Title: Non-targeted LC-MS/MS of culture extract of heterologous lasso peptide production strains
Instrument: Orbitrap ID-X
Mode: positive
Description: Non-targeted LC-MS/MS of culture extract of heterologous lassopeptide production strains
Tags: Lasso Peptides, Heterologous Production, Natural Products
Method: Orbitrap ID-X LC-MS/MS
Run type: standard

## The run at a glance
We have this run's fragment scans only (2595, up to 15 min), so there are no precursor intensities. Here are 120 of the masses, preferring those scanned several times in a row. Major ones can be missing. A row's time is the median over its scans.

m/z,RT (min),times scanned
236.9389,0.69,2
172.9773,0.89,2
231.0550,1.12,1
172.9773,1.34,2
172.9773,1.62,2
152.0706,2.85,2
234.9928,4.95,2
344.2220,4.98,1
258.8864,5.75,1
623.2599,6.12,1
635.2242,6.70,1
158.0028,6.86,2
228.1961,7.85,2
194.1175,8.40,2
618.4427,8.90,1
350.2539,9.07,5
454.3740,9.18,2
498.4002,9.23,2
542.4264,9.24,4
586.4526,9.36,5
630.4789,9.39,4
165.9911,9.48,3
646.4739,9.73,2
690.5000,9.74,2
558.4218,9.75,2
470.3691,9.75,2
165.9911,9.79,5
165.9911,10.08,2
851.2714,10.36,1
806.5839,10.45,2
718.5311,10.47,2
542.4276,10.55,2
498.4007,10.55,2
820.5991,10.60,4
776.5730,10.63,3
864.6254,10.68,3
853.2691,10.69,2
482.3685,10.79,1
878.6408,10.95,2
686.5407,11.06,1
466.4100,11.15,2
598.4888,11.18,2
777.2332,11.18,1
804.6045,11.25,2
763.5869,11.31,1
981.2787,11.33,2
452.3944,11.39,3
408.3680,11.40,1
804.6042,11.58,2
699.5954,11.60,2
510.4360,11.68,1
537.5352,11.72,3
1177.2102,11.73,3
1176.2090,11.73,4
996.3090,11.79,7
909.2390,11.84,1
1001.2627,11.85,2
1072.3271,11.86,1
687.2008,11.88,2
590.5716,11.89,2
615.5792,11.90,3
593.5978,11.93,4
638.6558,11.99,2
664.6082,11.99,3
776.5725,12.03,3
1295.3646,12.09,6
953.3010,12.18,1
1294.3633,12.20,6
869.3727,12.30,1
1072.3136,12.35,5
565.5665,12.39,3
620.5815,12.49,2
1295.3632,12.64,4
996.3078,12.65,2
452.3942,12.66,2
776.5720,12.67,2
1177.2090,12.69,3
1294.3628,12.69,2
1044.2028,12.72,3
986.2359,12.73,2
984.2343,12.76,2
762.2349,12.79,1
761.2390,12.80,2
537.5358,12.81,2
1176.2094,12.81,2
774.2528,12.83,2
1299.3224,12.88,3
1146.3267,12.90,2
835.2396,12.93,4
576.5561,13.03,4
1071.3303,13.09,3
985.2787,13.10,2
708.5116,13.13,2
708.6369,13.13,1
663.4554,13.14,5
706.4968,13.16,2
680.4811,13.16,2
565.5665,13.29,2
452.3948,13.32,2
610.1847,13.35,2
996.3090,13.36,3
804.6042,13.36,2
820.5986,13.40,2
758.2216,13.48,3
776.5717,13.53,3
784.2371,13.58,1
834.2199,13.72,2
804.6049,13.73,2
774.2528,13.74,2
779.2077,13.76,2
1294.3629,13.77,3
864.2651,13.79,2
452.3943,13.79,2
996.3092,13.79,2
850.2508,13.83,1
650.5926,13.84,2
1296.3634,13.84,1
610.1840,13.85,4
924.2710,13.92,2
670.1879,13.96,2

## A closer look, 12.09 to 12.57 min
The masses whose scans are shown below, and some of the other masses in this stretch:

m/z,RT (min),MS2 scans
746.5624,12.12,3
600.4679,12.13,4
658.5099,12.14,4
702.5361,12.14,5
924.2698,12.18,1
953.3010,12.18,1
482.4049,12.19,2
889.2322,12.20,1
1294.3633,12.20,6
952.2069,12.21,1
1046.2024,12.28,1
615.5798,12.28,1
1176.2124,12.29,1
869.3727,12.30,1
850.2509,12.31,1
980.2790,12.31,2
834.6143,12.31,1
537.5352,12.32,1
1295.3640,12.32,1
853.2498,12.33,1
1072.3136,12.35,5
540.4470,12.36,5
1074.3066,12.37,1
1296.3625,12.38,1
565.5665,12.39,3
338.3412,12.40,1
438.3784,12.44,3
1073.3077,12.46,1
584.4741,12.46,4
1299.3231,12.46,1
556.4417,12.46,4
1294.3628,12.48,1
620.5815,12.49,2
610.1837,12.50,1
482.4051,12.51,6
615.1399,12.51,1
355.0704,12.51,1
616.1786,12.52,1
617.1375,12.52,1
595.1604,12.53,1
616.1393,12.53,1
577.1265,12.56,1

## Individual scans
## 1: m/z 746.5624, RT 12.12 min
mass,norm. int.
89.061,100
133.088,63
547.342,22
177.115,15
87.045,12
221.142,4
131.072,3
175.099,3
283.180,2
Best ion formula, uncertain: C37H80NO13+.

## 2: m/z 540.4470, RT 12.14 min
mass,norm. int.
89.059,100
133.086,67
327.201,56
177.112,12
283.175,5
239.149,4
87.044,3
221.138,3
[M+NH4]+ of C28H58O8; a weak lead is CCCCCCCCCCCCCCOCCOCCOCCOCCOCCOCCOCCO or something close to it. Confidence 0.61.
Peak assignments:
  m/z 283.175 C12H27O7+
  m/z 327.201 C14H31O8+

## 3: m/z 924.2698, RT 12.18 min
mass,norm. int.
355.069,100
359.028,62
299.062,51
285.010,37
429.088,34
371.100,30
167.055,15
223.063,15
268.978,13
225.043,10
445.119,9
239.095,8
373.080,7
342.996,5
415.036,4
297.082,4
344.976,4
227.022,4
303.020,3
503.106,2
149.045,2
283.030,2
Reads as siloxane background ion. Confidence 0.95.

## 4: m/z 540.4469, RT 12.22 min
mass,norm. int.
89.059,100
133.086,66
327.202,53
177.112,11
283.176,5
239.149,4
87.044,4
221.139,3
[M+NH4]+ of C28H58O8; a weak lead is CCCCCCCCCCCCCCOCCOCCOCCOCCOCCOCCOCCO or something close to it. Confidence 0.61.
Peak assignments:
  m/z 239.149 C10H23O6+
  m/z 327.202 C14H31O8+

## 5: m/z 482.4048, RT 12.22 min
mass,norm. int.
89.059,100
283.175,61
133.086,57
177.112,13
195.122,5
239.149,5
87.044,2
Ion C25H56NO7+, likely [M+NH4]+ of C25H52O7; structure open. Confidence 0.89. Class: Organooxygen compounds.
Peak assignments:
  m/z 195.122 C8H19O5+
  m/z 239.149 C10H23O6+
  m/z 283.175 C12H27O7+ (loss of C13H29N)
Ranked candidates for C25H52O7 [M+NH4]+:
  CCCCCCCCCCCCCOCCOCCOCCOCCOCCOCCO, p=0.27
  CCCCCCCCCCCC(C)OCCOCCOCCOCCOCCOCCO (in silico), p=0.08
  none of these, p=0.65

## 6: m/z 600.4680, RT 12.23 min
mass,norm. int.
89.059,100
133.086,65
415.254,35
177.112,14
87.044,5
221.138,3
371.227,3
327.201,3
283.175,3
[M+NH4]+ of C30H62O10; probably Polidocanol, CCCCCCCCCCCCOCCOCCOCCOCCOCCOCCOCCOCCOCCO or a near isomer. Confidence 0.86. Class: Organooxygen compounds.
Peak assignments:
  m/z 87.044 C4H7O2+
  m/z 89.059 C4H9O2+
  m/z 177.112 C8H17O4+
  m/z 415.254 C18H39O10+ (loss of C12H27N)

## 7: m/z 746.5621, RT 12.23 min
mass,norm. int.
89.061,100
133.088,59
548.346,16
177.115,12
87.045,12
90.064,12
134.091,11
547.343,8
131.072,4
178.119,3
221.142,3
Best ion formula, uncertain: C37H80NO13+.

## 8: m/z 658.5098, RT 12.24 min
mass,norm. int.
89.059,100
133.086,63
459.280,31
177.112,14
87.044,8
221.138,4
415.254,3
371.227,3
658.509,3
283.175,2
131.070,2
Ion C33H72NO11+, likely [M+NH4]+ of C33H68O11; structure open. Confidence 0.78.
Peak assignments:
  m/z 87.044 C4H7O2+
  m/z 89.059 C4H9O2+
  m/z 177.112 C8H17O4+
  m/z 459.280 C20H43O11+ (loss of C13H29N)
  m/z 658.509 C33H72NO11+ precursor
Ranked candidates for C33H68O11 [M+NH4]+:
  C13-Alcohol-10-ethoxylate, CCCCCCCCCCCCCOCCOCCOCCOCCOCCOCCOCCOCCOCCOCCO, p=0.23
  CCCCCCCCCCCC(C)OCCOCCOCCOCCOCCOCCOCCOCCOCCOCCO, p=0.20
  CC(C)CCCCCCCCCCOCCOCCOCCOCCOCCOCCOCCOCCOCCOCCO, p=0.05
  none of these, p=0.52

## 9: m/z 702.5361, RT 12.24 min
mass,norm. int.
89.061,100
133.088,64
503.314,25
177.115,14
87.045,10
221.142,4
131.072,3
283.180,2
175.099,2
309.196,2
Best ion formula, uncertain: C35H76NO12+.

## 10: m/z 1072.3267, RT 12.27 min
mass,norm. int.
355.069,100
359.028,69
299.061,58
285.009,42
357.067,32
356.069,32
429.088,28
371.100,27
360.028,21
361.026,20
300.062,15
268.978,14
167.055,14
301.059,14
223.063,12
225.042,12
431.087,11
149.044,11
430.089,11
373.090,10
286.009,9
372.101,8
Reads as siloxane background ion. Confidence 0.95.

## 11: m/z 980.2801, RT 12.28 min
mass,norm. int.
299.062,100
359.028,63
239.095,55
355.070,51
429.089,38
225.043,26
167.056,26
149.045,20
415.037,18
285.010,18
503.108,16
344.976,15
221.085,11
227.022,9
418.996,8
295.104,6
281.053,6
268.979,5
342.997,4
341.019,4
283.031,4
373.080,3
Reads as siloxane background ion. Confidence 0.95.

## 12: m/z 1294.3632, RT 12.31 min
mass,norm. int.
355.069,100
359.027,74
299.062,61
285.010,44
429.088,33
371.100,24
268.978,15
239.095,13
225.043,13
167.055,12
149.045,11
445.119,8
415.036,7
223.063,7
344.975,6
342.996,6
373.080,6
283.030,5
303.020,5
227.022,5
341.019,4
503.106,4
Reads as siloxane background ion. Confidence 0.95.

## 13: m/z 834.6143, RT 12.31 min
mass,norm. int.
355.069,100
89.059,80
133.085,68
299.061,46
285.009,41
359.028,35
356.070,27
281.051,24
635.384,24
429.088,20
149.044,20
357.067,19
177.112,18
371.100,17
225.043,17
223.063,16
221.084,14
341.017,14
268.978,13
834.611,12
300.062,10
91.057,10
Fragments with one fitting formula: 149.044 C5H9O5+, 89.059 C4H9O2+. Commonly read as 89.059 (polyethylene glycol unit), though other structures fit.

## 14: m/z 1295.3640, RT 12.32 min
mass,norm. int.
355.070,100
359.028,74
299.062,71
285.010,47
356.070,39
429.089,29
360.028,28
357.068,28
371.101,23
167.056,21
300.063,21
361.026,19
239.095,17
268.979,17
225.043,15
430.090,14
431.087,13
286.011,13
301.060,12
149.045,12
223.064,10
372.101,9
Reads as siloxane background ion. Confidence 0.95.

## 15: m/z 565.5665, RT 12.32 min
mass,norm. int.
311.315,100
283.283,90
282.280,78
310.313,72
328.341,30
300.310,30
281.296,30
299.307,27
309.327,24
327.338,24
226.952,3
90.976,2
The ion is C36H73N2O2+. This scan alone may not settle the call.

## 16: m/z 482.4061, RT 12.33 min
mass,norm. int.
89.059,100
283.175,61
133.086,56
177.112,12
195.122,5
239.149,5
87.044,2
Ion C25H56NO7+, likely [M+NH4]+ of C25H52O7; structure open. Confidence 0.89. Class: Organooxygen compounds.
Peak assignments:
  m/z 195.122 C8H19O5+
  m/z 239.149 C10H23O6+
  m/z 283.175 C12H27O7+ (loss of C13H29N)
Ranked candidates for C25H52O7 [M+NH4]+:
  CCCCCCCCCCCCCOCCOCCOCCOCCOCCOCCO, p=0.27
  CCCCCCCCCCCC(C)OCCOCCOCCOCCOCCOCCO (in silico), p=0.08
  none of these, p=0.65

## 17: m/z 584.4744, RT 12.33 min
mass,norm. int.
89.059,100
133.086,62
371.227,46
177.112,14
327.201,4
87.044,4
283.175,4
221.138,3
[M+NH4]+ of C30H62O9; a weak lead is CCCCCCCCCCCCCCOCCOCCOCCOCCOCCOCCOCCOCCO or something close to it. Confidence 0.60.
Peak assignments:
  m/z 87.044 C4H7O2+
  m/z 89.059 C4H9O2+
  m/z 177.112 C8H17O4+
  m/z 283.175 C12H27O7+
  m/z 327.201 C14H31O8+
  m/z 371.227 C16H35O9+

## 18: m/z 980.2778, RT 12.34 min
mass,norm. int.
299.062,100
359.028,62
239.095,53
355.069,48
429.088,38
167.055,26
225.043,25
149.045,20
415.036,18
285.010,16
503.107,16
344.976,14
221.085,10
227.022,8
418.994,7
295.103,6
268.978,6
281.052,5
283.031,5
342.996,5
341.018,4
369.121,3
Reads as siloxane background ion. Confidence 0.95.

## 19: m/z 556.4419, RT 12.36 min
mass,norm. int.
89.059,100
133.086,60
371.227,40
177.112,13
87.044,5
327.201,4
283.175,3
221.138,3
[M+NH4]+ of C28H58O9; probably Octaethylene glycol monododecyl ether, CCCCCCCCCCCCOCCOCCOCCOCCOCCOCCOCCOCCO or a near isomer. Confidence 0.71.
Peak assignments:
  m/z 87.044 C4H7O2+
  m/z 89.059 C4H9O2+
  m/z 177.112 C8H17O4+
  m/z 371.227 C16H35O9+ (loss of C12H27N)

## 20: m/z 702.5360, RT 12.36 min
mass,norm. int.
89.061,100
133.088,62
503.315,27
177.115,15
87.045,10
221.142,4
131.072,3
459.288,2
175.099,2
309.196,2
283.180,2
Best ion formula, uncertain: C35H76NO12+.

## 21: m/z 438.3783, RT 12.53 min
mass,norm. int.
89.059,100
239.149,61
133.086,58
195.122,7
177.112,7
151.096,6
Ion C23H52NO6+, likely [M+NH4]+ of C23H48O6; structure open. Confidence 0.90.
Peak assignments:
  m/z 151.096 C6H15O4+
  m/z 195.122 C8H19O5+
  m/z 239.149 C10H23O6+ (loss of C13H29N)
Ranked candidates for C23H48O6 [M+NH4]+:
  2-[2-[2-[2-(2-tridecoxyethoxy)ethoxy]ethoxy]ethoxy]ethanol, CCCCCCCCCCCCCOCCOCCOCCOCCOCCO, p=0.13
  CCCCCCCCCCCC(C)OCCOCCOCCOCCOCCO (in silico), p=0.08
  CCCCCCCC(CCCCC)OCCOCCOCCOCCOCCO, p=0.03
  none of these, p=0.76

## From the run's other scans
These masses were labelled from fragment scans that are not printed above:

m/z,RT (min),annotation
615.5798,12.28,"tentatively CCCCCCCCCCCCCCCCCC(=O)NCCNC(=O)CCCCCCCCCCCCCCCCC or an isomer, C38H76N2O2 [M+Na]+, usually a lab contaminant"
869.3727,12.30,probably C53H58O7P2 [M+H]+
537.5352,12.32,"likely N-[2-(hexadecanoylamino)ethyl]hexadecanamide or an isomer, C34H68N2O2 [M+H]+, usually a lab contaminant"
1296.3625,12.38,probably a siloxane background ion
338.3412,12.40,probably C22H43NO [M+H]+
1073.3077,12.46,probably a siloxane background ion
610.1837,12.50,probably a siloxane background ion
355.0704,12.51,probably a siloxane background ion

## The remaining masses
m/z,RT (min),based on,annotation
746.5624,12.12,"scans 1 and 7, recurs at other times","tentatively C37H80NO13+ (perhaps background, or a peak's tail)"
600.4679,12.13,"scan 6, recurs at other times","likely Polidocanol or an isomer, C30H62O10 [M+NH4]+, usually a lab contaminant (perhaps background, or a peak's tail)"
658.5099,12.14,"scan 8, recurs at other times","probably C33H68O11 [M+NH4]+ (perhaps background, or a peak's tail)"
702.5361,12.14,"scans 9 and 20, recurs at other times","tentatively C35H76NO12+ (perhaps background, or a peak's tail)"
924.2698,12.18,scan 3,probably a siloxane background ion
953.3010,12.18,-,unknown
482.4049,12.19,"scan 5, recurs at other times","probably C25H52O7 [M+NH4]+ (perhaps background, or a peak's tail)"
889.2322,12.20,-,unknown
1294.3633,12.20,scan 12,probably a siloxane background ion
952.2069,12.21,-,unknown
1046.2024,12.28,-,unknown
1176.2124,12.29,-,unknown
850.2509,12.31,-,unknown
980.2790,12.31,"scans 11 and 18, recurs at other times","probably a siloxane background ion (perhaps background, or a peak's tail)"
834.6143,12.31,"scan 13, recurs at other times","unknown (perhaps background, or a peak's tail)"
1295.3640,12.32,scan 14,probably a siloxane background ion
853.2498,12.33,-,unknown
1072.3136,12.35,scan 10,probably a siloxane background ion
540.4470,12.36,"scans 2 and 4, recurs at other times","tentatively CCCCCCCCCCCCCCOCCOCCOCCOCCOCCOCCOCCO or an isomer, C28H58O8 [M+NH4]+, usually a lab contaminant (perhaps background, or a peak's tail)"
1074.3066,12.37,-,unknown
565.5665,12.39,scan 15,probably C36H73N2O2+
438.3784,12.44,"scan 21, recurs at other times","probably C23H48O6 [M+NH4]+ (perhaps background, or a peak's tail)"
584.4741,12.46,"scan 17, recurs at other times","tentatively CCCCCCCCCCCCCCOCCOCCOCCOCCOCCOCCOCCOCCO or an isomer, C30H62O9 [M+NH4]+, usually a lab contaminant (perhaps background, or a peak's tail)"
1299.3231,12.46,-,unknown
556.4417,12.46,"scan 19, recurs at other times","likely Octaethylene glycol monododecyl ether or an isomer, C28H58O9 [M+NH4]+, usually a lab contaminant (perhaps background, or a peak's tail)"
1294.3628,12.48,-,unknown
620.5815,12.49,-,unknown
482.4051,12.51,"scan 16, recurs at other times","probably C25H52O7 [M+NH4]+ (perhaps background, or a peak's tail)"
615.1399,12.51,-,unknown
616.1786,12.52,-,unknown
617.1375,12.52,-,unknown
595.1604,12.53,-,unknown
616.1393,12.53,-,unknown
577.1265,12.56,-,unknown